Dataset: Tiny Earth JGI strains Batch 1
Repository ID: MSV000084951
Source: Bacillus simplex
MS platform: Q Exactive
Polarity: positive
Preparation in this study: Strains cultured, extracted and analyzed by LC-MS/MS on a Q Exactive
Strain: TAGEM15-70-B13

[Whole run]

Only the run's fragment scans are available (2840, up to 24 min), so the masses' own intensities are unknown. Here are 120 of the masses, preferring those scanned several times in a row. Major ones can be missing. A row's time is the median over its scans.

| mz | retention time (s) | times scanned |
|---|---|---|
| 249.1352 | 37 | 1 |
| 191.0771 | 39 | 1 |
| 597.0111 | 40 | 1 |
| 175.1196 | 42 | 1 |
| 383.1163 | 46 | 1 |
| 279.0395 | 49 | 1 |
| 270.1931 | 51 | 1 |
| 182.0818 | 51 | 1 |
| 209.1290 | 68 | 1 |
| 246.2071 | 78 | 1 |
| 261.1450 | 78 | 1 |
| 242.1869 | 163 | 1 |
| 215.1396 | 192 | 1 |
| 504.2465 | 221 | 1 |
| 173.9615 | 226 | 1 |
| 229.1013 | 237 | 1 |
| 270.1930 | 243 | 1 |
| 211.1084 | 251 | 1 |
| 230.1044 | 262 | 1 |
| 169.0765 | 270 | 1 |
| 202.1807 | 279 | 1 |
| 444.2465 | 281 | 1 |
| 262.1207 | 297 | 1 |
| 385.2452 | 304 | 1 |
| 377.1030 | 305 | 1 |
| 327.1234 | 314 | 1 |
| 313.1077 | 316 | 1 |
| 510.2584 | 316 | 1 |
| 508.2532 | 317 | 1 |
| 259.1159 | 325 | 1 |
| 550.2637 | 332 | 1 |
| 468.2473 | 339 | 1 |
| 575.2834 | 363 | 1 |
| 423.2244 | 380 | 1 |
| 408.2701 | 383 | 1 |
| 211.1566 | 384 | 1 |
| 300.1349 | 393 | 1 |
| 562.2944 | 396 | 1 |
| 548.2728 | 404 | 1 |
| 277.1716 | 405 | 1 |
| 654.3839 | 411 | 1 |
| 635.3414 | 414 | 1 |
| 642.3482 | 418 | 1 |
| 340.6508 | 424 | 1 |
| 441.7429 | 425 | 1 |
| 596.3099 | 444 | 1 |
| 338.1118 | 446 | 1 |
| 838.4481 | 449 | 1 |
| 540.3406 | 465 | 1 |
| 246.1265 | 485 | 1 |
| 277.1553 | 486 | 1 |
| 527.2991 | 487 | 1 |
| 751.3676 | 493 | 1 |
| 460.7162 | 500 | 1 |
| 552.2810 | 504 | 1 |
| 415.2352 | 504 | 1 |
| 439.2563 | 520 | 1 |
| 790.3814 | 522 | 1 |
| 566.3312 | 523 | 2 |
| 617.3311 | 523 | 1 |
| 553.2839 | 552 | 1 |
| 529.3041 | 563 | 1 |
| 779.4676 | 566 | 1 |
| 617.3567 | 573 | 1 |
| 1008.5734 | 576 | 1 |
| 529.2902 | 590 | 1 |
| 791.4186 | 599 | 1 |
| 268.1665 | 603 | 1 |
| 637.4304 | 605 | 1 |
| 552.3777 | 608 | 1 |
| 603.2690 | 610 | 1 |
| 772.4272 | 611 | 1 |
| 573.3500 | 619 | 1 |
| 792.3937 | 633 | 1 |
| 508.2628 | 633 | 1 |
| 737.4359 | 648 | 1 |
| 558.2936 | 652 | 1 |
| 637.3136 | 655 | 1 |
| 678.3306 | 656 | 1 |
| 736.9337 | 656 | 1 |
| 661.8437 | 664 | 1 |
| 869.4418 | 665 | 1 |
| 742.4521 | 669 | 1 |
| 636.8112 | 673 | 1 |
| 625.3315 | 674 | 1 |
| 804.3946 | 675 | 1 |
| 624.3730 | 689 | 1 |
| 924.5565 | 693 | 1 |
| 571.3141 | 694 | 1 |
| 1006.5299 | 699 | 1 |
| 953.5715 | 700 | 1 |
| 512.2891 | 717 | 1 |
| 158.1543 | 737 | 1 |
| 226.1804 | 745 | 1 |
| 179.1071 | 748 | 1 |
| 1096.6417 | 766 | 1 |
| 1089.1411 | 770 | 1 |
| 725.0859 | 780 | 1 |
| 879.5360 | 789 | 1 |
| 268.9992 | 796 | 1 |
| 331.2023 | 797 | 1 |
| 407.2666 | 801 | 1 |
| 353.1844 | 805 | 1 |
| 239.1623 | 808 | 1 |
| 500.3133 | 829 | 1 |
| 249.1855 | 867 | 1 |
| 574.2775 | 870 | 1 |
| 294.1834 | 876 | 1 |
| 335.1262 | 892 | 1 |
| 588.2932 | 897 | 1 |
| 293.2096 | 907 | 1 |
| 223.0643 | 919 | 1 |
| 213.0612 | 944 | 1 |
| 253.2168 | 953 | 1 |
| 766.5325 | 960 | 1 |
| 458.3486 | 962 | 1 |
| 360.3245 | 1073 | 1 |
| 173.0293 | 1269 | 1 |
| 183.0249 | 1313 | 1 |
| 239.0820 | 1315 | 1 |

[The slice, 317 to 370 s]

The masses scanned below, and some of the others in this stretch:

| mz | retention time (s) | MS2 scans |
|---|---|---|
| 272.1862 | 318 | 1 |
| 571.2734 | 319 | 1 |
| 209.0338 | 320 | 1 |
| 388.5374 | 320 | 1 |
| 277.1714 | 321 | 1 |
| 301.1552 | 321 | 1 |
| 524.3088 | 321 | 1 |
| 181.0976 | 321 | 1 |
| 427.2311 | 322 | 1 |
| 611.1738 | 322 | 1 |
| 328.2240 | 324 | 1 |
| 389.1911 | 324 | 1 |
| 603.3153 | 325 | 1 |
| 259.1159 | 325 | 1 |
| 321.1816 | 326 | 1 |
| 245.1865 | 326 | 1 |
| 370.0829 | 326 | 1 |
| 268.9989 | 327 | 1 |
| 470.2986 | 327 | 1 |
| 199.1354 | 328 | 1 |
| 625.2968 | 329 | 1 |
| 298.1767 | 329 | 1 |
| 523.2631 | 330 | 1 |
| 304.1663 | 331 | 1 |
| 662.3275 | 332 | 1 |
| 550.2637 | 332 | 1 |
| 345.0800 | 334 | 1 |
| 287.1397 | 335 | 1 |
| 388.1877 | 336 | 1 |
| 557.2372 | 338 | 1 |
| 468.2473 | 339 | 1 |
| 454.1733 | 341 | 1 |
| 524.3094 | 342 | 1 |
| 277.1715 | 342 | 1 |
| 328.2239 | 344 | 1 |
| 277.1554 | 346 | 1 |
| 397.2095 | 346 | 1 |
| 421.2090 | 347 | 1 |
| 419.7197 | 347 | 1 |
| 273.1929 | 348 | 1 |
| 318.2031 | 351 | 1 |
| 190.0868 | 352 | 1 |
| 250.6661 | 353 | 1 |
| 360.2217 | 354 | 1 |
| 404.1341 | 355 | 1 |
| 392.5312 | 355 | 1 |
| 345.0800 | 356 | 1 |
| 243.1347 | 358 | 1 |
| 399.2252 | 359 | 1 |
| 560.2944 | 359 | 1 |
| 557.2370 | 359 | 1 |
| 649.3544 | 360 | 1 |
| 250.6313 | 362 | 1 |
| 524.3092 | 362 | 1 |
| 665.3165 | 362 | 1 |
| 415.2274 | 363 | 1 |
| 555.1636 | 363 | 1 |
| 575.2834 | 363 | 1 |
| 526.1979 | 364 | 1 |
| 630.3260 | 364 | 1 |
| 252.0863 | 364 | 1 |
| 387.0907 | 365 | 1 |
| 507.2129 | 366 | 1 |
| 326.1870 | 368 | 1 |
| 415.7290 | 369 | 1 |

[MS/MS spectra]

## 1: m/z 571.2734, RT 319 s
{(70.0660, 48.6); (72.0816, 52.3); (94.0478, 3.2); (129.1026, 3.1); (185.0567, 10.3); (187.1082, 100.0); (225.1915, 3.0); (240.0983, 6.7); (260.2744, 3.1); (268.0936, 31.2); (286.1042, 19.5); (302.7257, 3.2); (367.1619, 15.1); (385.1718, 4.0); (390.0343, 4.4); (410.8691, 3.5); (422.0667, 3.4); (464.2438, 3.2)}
Best ion formula, uncertain: C24H39N6O10+.
Peaks: 70.0660: C4H8N+; 72.0816: C4H10N+; 187.1082: C8H15N2O3+; 240.0983: C10H14N3O4+; 268.0936: C11H14N3O5+; 286.1042: C11H16N3O6+

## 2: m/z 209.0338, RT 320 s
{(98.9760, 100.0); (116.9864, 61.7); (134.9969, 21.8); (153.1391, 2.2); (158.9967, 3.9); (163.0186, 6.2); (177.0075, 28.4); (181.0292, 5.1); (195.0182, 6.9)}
Reads as calcium adduct ion (CaC5H13O6+).

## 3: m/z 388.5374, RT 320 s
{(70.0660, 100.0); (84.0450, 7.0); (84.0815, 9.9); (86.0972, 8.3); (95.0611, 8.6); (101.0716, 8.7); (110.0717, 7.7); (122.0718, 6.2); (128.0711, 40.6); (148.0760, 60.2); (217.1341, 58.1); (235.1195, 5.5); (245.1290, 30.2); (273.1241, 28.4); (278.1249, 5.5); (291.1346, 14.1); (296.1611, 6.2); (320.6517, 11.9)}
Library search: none. No formula scored well. Small ions: 128.0711 C6H10NO2+, 122.0718 C6H8N3+, 110.0717 C5H8N3+, 101.0716 C4H9N2O+, 95.0611 C5H7N2+, 86.0972 C5H12N+, 84.0815 C5H10N+, 84.0450 C4H6NO+.

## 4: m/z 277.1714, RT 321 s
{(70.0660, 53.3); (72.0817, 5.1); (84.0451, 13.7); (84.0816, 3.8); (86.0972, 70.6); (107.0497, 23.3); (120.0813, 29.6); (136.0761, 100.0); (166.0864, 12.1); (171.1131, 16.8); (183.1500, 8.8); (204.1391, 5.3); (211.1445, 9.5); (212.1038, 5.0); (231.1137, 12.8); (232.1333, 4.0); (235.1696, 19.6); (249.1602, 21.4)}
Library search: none. No formula scored well. Small ions: 171.1131 C8H15N2O2+, 120.0813 C8H10N+, 86.0972 C5H12N+, 84.0451 C4H6NO+. Commonly read as 120.0813 (phenylalanine immonium), 86.0972 (leucine or isoleucine immonium), though other structures fit.

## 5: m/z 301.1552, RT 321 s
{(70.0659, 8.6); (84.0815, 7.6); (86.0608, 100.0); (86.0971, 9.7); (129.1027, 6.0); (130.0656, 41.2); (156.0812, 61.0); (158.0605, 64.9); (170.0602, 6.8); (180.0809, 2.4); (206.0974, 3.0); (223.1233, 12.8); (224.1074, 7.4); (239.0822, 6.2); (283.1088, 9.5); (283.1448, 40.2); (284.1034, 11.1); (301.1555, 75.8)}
C17H21N2O3+; most likely C17H20N2O3 as [M+H]+. No structure assigned.
Peaks: 70.0659: C4H8N+; 84.0815: C5H10N+; 86.0608: C4H8NO+; 86.0971: C5H12N+; 129.1027: C6H13N2O+; 130.0656: C9H8N+; 156.0812: C11H10N+; 158.0605: C10H8NO+; 170.0602: C11H8NO+; 223.1233: C15H15N2+; 224.1074: C15H14NO+; 239.0822: C14H11N2O2+; 283.1448: C17H19N2O2+; 301.1555: C17H21N2O3+ precursor

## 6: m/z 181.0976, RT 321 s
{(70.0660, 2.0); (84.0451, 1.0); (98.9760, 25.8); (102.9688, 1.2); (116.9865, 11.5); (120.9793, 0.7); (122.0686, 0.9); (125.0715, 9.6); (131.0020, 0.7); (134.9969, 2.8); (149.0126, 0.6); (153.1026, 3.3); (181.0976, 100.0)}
The ion is C9H13N2O2+. May be an in-source fragment.

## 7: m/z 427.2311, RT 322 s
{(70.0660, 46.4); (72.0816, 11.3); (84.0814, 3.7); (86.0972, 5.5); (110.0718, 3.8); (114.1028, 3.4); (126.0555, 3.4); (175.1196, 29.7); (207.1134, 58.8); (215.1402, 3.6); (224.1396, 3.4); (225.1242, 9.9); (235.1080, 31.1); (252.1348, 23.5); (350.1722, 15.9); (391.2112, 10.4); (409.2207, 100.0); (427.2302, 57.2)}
Best ion formula, uncertain: C18H31N6O6+.
Peaks: 70.0660: C4H8N+; 72.0816: C4H10N+; 86.0972: C5H12N+; 175.1196: C6H15N4O2+; 207.1134: C11H15N2O2+; 225.1242: C11H17N2O3+; 235.1080: C12H15N2O3+; 252.1348: C12H18N3O3+; 350.1722: C17H24N3O5+; 391.2112: C18H27N6O4+; 409.2207: C18H29N6O5+; 427.2302: C18H31N6O6+ precursor

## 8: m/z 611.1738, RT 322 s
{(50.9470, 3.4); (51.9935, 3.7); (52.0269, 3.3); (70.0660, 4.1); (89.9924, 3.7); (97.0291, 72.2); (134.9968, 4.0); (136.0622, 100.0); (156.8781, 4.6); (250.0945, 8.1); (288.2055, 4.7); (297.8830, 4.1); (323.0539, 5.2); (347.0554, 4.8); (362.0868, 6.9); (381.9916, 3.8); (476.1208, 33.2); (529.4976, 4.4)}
C21H28N10O10P+; most likely C21H27N10O10P as [M+H]+. No structure assigned. Likely class: Purine nucleotides.
Peaks: 70.0660: C4H8N+; 97.0291: C5H5O2+; 134.9968: C2H4N2O3P+; 136.0622: C5H6N5+; 250.0945: C10H12N5O3+

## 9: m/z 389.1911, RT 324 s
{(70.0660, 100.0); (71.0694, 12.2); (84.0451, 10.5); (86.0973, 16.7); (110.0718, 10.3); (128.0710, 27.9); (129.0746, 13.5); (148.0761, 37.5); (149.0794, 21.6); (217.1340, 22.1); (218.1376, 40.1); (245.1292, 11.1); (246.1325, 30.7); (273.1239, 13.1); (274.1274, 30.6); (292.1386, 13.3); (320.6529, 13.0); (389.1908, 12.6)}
Best ion formula, uncertain: C20H26N3O5+. The selected precursor is its M+1 isotope peak.

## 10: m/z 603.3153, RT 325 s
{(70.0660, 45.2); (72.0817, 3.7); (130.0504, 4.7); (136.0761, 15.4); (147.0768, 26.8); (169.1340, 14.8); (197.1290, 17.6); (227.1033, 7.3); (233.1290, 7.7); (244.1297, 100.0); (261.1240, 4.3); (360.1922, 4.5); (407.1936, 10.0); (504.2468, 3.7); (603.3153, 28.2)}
[M+H]+ of C29H42N6O8; a weak lead is CC(C)C(N)C(=O)N1CCCC1C(=O)NC(Cc1ccc(O)cc1)C(=O)N1CCCC1C(=O)NC(CCC(N)=O)C(=O)O or something close to it.
Peaks: 70.0660: C4H8N+; 130.0504: C5H8NO3+; 136.0761: C8H10NO+; 147.0768: C5H11N2O3+; 169.1340: C9H17N2O+; 197.1290: C10H17N2O2+; 227.1033: C10H15N2O4+; 233.1290: C13H17N2O2+; 244.1297: C10H18N3O4+; 261.1240: C14H17N2O3+; 360.1922: C19H26N3O4+; 407.1936: C19H27N4O6+; 603.3153: C29H43N6O8+ precursor

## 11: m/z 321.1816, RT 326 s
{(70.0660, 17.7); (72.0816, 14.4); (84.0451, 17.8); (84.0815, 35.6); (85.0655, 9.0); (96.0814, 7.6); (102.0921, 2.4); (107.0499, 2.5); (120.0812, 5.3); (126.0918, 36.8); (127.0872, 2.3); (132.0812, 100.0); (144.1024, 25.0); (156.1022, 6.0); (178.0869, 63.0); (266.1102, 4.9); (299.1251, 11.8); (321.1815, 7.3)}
The ion is C17H25N2O4+.
Peaks: 70.0660: C4H8N+; 72.0816: C4H10N+; 84.0451: C4H6NO+; 84.0815: C5H10N+; 85.0655: C5H9O+; 96.0814: C6H10N+; 120.0812: C8H10N+; 126.0918: C7H12NO+; 132.0812: C9H10N+; 144.1024: C7H14NO2+; 156.1022: C8H14NO2+; 178.0869: C10H12NO2+; 321.1815: C17H25N2O4+ precursor

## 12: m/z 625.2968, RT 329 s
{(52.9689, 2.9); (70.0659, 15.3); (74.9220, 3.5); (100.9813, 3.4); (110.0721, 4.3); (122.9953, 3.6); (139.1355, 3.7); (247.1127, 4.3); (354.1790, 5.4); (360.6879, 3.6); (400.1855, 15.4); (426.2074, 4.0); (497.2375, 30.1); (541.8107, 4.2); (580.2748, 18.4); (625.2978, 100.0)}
Elutes with scan 10, and together they fit one molecule, C29H42N6O8, as [M+H]+ there and [M+Na]+ here. So this ion is probably C29H42N6NaO8+.
Peaks: 70.0659: C4H8N+; 110.0721: C5H8N3+; 400.1855: C19H27N3NaO5+; 580.2748: C28H39N5NaO7+; 625.2978: C29H42N6NaO8+ precursor

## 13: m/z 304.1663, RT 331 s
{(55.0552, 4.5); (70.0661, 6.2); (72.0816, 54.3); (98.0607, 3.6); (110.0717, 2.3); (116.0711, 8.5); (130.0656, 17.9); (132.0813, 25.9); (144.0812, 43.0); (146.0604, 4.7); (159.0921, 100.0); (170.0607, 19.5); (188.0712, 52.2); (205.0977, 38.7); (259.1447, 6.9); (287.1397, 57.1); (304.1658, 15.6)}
Likely Val-trp, CC(C)C(N)C(=O)NC(Cc1c[nH]c2ccccc12)C(=O)O or a close isomer (C16H21N3O3, [M+H]+).
Peaks: 55.0552: C4H7+; 70.0661: C4H8N+; 72.0816: C4H10N+; 116.0711: C5H10NO2+; 130.0656: C9H8N+; 132.0813: C9H10N+; 144.0812: C10H10N+; 146.0604: C9H8NO+; 159.0921: C10H11N2+; 170.0607: C11H8NO+; 188.0712: C11H10NO2+; 205.0977: C11H13N2O2+; 259.1447: C15H19N2O2+; 287.1397: C16H19N2O3+; 304.1658: C16H22N3O3+ precursor

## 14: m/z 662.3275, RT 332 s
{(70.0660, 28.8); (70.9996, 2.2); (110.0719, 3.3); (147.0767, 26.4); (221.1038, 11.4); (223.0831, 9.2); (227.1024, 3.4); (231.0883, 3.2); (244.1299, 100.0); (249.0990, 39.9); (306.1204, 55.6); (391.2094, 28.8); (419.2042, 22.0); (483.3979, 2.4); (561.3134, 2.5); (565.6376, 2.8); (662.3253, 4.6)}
C29H44N9O9+; most likely C29H43N9O9 as [M+H]+. No structure assigned. Likely class: Polypeptides.
Peaks: 70.0660: C4H8N+; 147.0767: C5H11N2O3+; 221.1038: C10H13N4O2+; 223.0831: C9H11N4O3+; 244.1299: C10H18N3O4+; 249.0990: C11H13N4O3+; 662.3253: C29H44N9O9+ precursor
Possible structures for C29H43N9O9 [M+H]+ (probability): CC(C)CC(NC(=O)CNC(=O)C(Cc1cnc[nH]1)NC(=O)C1CCC(=O)N1)C(=O)N1CCCC1C(=O)NC(CCC(N)=O)C(=O)O (in silico), p=12%; CCC(C)C(NC(=O)CNC(=O)C(Cc1cnc[nH]1)NC(=O)C1CCC(=O)N1)C(=O)N1CCCC1C(=O)NC(CCC(N)=O)C(=O)O (in silico), p=9%; something else, p=79%

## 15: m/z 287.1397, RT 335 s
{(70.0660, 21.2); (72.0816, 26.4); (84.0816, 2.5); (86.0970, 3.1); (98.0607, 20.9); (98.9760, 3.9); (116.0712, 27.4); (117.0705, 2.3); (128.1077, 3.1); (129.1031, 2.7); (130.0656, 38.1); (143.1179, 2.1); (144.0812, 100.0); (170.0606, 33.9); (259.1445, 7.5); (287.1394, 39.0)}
Comes out with scan 13, and the two masses fit one molecule, C16H21N3O3, as [M+H]+ there and [M+H-NH3]+ here. So this ion is probably C16H19N2O3+.
Peaks: 70.0660: C4H8N+; 72.0816: C4H10N+; 98.0607: C5H8NO+; 116.0712: C5H10NO2+; 130.0656: C9H8N+; 144.0812: C10H10N+; 170.0606: C11H8NO+; 259.1445: C15H19N2O2+; 287.1394: C16H19N2O3+ precursor

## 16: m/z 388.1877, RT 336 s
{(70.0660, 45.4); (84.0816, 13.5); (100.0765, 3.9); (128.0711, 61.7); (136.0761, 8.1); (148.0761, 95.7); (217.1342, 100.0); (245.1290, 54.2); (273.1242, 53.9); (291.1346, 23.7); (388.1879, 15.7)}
Best ion formula, uncertain: C20H26N3O5+.
Peaks: 70.0660: C4H8N+; 84.0816: C5H10N+; 128.0711: C6H10NO2+; 136.0761: C8H10NO+; 148.0761: C9H10NO+; 217.1342: C13H17N2O+; 245.1290: C14H17N2O2+; 273.1242: C15H17N2O3+; 291.1346: C15H19N2O4+; 388.1879: C20H26N3O5+ precursor

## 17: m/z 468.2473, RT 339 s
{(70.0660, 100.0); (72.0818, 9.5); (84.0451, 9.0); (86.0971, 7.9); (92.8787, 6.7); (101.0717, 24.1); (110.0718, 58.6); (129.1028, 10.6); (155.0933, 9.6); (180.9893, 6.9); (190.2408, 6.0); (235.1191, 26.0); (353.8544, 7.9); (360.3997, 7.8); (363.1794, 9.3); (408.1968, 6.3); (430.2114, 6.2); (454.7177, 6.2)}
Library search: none. No formula scored well. Small ions: 155.0933 C6H11N4O+, 129.1028 C6H13N2O+, 110.0718 C5H8N3+, 101.0717 C4H9N2O+, 86.0971 C5H12N+, 84.0451 C4H6NO+. Commonly read as 110.0718 (histidine immonium), though other structures fit.

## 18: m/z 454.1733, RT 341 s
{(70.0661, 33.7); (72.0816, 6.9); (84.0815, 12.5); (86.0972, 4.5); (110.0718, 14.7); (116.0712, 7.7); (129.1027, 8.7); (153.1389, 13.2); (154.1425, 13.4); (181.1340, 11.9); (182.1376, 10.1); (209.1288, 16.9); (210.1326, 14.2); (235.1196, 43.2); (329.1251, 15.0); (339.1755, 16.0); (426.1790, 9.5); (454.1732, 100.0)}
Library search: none. No formula scored well. Losses from the precursor: CO to 426.1790. Small ions: 153.1389 C9H17N2+, 129.1027 C6H13N2O+, 116.0712 C5H10NO2+, 110.0718 C5H8N3+, 86.0972 C5H12N+, 84.0815 C5H10N+, 72.0816 C4H10N+. Commonly read as 110.0718 (histidine immonium), 84.0815 (lysine or pipecolate immonium), though other structures fit.

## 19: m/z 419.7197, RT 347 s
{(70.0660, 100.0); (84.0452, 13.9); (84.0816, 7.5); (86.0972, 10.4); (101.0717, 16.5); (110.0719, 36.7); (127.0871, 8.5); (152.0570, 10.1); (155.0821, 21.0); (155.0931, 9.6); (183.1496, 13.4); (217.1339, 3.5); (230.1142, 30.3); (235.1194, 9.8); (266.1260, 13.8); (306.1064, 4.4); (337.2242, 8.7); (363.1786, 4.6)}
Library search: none. No formula scored well. Small ions: 155.0931 C6H11N4O+, 155.0821 C7H11N2O2+, 127.0871 C6H11N2O+, 110.0719 C5H8N3+, 101.0717 C4H9N2O+, 86.0972 C5H12N+, 84.0816 C5H10N+, 84.0452 C4H6NO+. Commonly read as 110.0719 (histidine immonium), though other structures fit.

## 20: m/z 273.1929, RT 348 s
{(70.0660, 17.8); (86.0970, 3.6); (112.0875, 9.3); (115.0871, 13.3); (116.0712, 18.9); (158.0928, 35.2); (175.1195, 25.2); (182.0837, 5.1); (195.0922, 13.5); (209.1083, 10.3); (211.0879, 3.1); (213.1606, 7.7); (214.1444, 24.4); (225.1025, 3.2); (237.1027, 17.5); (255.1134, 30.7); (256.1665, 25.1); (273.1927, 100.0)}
C12H25N4O3+; most likely C12H24N4O3 as [M+H]+. No structure assigned.
Peaks: 70.0660: C4H8N+; 86.0970: C5H12N+; 112.0875: C5H10N3+; 115.0871: C5H11N2O+; 116.0712: C5H10NO2+; 158.0928: C6H12N3O2+; 175.1195: C6H15N4O2+; 213.1606: C11H21N2O2+; 214.1444: C11H20NO3+; 256.1665: C12H22N3O3+; 273.1927: C12H25N4O3+ precursor

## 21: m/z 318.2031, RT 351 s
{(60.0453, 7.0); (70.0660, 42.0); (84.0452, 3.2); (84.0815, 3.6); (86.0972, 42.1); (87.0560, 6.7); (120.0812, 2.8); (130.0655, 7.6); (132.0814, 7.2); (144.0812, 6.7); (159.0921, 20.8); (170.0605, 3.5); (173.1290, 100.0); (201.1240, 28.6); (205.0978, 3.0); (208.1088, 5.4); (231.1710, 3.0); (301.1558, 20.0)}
C14H28N3O5+; most likely C14H27N3O5 as [M+H]+. No structure assigned.
Peaks: 60.0453: C2H6NO+; 70.0660: C4H8N+; 86.0972: C5H12N+; 87.0560: C3H7N2O+; 130.0655: C9H8N+; 132.0814: C9H10N+; 144.0812: C10H10N+; 159.0921: C10H11N2+; 173.1290: C8H17N2O2+; 201.1240: C9H17N2O3+
Possible structures for C14H27N3O5 [M+H]+ (probability): Ser-Ile-Val, CCC(C)C(NC(=O)C(N)CO)C(=O)NC(C(=O)O)C(C)C, p=35%; Ser-Leu-Val, CC(C)CC(NC(=O)C(N)CO)C(=O)NC(C(=O)O)C(C)C, p=11%; something else, p=54%

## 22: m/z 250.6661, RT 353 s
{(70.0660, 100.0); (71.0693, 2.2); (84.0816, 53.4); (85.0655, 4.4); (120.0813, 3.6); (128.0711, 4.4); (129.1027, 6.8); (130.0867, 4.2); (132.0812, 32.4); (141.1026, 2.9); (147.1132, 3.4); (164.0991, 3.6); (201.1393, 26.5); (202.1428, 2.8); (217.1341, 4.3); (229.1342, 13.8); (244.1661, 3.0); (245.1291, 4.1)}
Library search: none. No formula scored well.

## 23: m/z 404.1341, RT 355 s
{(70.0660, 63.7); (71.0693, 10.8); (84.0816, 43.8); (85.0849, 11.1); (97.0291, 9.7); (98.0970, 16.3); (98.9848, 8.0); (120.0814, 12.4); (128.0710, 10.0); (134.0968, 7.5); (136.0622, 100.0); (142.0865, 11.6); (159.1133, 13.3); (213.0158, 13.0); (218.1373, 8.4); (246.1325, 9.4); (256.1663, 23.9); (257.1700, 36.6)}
[M+H]+ of C14H22N5O7P; a weak lead is B-Factor, CCCCOP(=O)(O)OC1C(CO)OC(n2cnc3c(N)ncnc32)C1O or something close to it.
Peaks: 70.0660: C4H8N+; 84.0816: C5H10N+; 97.0291: C5H5O2+; 98.0970: C6H12N+; 98.9848: H4O4P+; 120.0814: C8H10N+; 128.0710: C6H10NO2+; 134.0968: C9H12N+; 136.0622: C5H6N5+; 159.1133: C7H15N2O2+; 256.1663: C12H22N3O3+
Possible structures for C14H22N5O7P [M+H]+ (probability): B-Factor, CCCCOP(=O)(O)OC1C(CO)OC(n2cnc3c(N)ncnc32)C1O, p=22%; something else, p=78%

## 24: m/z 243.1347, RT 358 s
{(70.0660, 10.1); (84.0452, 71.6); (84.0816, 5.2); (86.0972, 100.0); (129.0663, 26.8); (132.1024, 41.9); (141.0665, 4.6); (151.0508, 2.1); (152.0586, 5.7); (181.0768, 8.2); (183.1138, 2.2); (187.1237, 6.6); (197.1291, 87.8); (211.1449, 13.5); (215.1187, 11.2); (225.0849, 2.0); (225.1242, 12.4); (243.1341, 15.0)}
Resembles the [M+H]+ spectrum of Pyroglutamylvaline (CC(C)C(NC(=O)C1CCC(=O)N1)C(=O)O, m/z 229.1183); the precursor differs by +CH2. Likely C11H18N2O4, observed as [M+H]+. The formula is firmer than the structure.
Peaks: 70.0660: C4H8N+; 84.0452: C4H6NO+; 84.0816: C5H10N+; 86.0972: C5H12N+; 129.0663: C5H9N2O2+; 132.1024: C6H14NO2+; 183.1138: C9H15N2O2+; 197.1291: C10H17N2O2+; 225.1242: C11H17N2O3+; 243.1341: C11H19N2O4+ precursor

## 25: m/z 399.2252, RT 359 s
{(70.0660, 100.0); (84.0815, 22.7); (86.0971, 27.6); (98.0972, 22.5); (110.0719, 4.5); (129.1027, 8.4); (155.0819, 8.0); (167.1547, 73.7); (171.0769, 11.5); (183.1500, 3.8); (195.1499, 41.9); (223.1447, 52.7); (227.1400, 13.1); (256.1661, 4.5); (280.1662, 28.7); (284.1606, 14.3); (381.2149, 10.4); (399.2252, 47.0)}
C18H31N4O6+; most likely C18H30N4O6 as [M+H]+. No structure assigned.
Peaks: 70.0660: C4H8N+; 84.0815: C5H10N+; 86.0971: C5H12N+; 98.0972: C6H12N+; 110.0719: C5H8N3+; 129.1027: C6H13N2O+; 155.0819: C7H11N2O2+; 167.1547: C10H19N2+; 171.0769: C7H11N2O3+; 195.1499: C11H19N2O+; 223.1447: C12H19N2O2+; 227.1400: C11H19N2O3+; 256.1661: C12H22N3O3+; 280.1662: C14H22N3O3+; 284.1606: C13H22N3O4+; 381.2149: C18H29N4O5+; 399.2252: C18H31N4O6+ precursor

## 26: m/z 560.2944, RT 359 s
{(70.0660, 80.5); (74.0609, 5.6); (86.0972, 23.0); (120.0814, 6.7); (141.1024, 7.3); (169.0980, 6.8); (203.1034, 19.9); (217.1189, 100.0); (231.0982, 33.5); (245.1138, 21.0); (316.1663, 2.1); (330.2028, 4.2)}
C24H42N5O10+; most likely C24H41N5O10 as [M+H]+. No structure assigned.
Peaks: 70.0660: C4H8N+; 74.0609: C3H8NO+; 86.0972: C5H12N+; 120.0814: C8H10N+; 141.1024: C7H13N2O+; 169.0980: C8H13N2O2+; 203.1034: C8H15N2O4+; 217.1189: C9H17N2O4+; 231.0982: C9H15N2O5+; 245.1138: C10H17N2O5+; 330.2028: C15H28N3O5+
Possible structures for C24H41N5O10 [M+H]+ (probability): CCC(C)C(NC(=O)C(CCC(=O)O)NC(=O)C(N)C(C)O)C(=O)N1CCCC1C(=O)NC(C(=O)O)C(C)O (in silico), p=9%; CC(C)CC(NC(=O)C(CCC(=O)O)NC(=O)C(N)C(C)O)C(=O)N1CCCC1C(=O)NC(C(=O)O)C(C)O (in silico), p=5%; something else, p=86%

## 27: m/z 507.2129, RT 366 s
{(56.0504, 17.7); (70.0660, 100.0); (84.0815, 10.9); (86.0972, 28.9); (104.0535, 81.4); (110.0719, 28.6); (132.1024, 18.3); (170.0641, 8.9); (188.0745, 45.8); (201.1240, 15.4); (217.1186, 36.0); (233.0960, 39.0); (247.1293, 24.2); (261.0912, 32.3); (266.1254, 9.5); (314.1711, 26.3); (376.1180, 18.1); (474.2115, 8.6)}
C20H35N4O9S+; most likely C20H34N4O9S as [M+H]+. No structure assigned.
Peaks: 56.0504: C3H6N+; 70.0660: C4H8N+; 84.0815: C5H10N+; 86.0972: C5H12N+; 104.0535: C4H10NS+; 110.0719: C5H8N3+; 132.1024: C6H14NO2+; 170.0641: C8H12NOS+; 188.0745: C8H14NO2S+; 201.1240: C9H17N2O3+; 217.1186: C9H17N2O4+; 247.1293: C10H19N2O5+; 266.1254: C10H20NO7+; 376.1180: C14H22N3O7S+
Possible structures for C20H34N4O9S [M+H]+ (probability): CCC(C)C(NC(=O)C(CC(=O)O)NC(=O)C(CCC(=O)O)NC(=O)C(N)CCSC)C(=O)O (in silico), p=5%; CSCCC(N)C(=O)NC(CCC(=O)O)C(=O)NC(CC(=O)O)C(=O)NC(CC(C)C)C(=O)O (in silico), p=5%; something else, p=90%

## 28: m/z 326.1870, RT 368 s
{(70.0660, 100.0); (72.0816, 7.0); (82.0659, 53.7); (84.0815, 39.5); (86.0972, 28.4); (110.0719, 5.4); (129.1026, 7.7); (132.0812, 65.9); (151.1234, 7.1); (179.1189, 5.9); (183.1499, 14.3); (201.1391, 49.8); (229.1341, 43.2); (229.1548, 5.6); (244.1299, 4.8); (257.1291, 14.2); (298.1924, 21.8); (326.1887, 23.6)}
C19H24N3O2+; most likely C19H23N3O2 as [M+H]+. No structure assigned.
Peaks: 70.0660: C4H8N+; 72.0816: C4H10N+; 82.0659: C5H8N+; 84.0815: C5H10N+; 86.0972: C5H12N+; 110.0719: C5H8N3+; 129.1026: C6H13N2O+; 132.0812: C9H10N+; 151.1234: C9H15N2+; 179.1189: C10H15N2O+; 183.1499: C10H19N2O+; 201.1391: C13H17N2+; 229.1341: C14H17N2O+; 257.1291: C15H17N2O2+; 298.1924: C18H24N3O+; 326.1887: C19H24N3O2+ precursor

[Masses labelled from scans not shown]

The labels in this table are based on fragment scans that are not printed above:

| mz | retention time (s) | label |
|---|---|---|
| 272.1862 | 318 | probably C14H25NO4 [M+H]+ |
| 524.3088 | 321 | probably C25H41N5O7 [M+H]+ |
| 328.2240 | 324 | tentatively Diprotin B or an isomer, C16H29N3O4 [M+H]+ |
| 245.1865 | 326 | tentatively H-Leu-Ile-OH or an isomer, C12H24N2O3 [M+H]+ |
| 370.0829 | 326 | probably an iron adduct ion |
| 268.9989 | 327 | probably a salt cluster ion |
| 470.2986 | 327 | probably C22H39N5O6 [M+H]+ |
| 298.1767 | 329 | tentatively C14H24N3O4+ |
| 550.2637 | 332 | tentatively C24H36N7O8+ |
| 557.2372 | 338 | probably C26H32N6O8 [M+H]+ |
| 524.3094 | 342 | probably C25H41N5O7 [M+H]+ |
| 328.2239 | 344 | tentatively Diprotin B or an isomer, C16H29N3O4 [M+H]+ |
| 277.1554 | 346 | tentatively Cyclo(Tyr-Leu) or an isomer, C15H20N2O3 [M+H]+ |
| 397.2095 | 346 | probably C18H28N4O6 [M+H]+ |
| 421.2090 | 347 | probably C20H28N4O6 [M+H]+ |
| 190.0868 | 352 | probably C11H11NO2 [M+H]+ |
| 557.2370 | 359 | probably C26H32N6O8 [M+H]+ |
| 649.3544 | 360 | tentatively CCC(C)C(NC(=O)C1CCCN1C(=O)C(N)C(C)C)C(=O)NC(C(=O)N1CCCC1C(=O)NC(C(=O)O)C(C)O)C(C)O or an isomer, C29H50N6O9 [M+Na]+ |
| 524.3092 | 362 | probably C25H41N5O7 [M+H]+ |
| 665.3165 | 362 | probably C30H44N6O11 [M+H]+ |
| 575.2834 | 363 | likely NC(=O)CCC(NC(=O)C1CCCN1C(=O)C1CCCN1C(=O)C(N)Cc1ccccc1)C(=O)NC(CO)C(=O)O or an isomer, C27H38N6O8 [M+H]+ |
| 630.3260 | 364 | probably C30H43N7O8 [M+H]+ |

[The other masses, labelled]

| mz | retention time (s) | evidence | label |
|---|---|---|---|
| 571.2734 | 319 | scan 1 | tentatively C24H39N6O10+ |
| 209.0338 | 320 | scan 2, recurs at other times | probably a calcium adduct ion (perhaps background, or a peak's tail) |
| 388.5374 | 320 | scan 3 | unknown |
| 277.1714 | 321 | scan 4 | unknown |
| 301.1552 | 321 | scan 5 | probably C17H20N2O3 [M+H]+ |
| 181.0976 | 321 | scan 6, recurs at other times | probably C9H13N2O2+ (perhaps background, or a peak's tail) |
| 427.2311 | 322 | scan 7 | tentatively C18H31N6O6+ |
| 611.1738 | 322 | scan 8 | probably C21H27N10O10P [M+H]+ |
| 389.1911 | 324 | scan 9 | perhaps an isotope peak of C20H26N3O5+ |
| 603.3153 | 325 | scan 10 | tentatively CC(C)C(N)C(=O)N1CCCC1C(=O)NC(Cc1ccc(O)cc1)C(=O)N1CCCC1C(=O)NC(CCC(N)=O)C(=O)O or an isomer, C29H42N6O8 [M+H]+ |
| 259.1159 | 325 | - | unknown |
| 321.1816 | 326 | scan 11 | C17H25N2O4+ |
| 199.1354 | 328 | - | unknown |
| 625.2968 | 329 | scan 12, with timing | probably [M+Na]+ of the molecule that gives 603.3153 (C29H42N6O8) |
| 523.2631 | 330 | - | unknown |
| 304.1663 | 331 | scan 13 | likely Val-trp or an isomer, C16H21N3O3 [M+H]+ |
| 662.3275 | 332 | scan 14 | probably C29H43N9O9 [M+H]+ |
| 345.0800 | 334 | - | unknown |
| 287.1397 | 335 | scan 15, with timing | probably [M+H-NH3]+ of the molecule that gives 304.1663 (likely Val-trp or an isomer) |
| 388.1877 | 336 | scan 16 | tentatively C20H26N3O5+ |
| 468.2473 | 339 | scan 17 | unknown |
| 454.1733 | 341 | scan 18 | unknown |
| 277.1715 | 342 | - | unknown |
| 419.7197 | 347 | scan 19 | unknown |
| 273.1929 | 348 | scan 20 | probably C12H24N4O3 [M+H]+ |
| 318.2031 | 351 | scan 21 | probably C14H27N3O5 [M+H]+ |
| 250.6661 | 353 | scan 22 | unknown |
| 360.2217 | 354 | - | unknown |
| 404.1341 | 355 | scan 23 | tentatively B-Factor or an isomer, C14H22N5O7P [M+H]+ |
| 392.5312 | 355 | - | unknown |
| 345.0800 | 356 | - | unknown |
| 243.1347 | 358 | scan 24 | probably C11H18N2O4 [M+H]+ |
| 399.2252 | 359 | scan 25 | probably C18H30N4O6 [M+H]+ |
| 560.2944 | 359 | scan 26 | probably C24H41N5O10 [M+H]+ |
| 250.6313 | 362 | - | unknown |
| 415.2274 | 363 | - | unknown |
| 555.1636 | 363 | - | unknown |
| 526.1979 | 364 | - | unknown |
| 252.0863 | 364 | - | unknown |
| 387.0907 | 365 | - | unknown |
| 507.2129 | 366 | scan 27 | probably C20H34N4O9S [M+H]+ |
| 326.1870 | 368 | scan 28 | probably C19H23N3O2 [M+H]+ |
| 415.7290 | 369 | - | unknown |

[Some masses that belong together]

- At 325 s, 2 masses probably come from one molecule, tentatively CC(C)C(N)C(=O)N1CCCC1C(=O)NC(Cc1ccc(O)cc1)C(=O)N1CCCC1C(=O)NC(CCC(N)=O)C(=O)O or an isomer (C29H42N6O8): 603.3153 [M+H]+ and 625.2968 [M+Na]+.
- At 331 s, 2 masses probably come from one molecule, likely Val-trp or an isomer (C16H21N3O3): 304.1663 [M+H]+ and 287.1397 [M+H-NH3]+.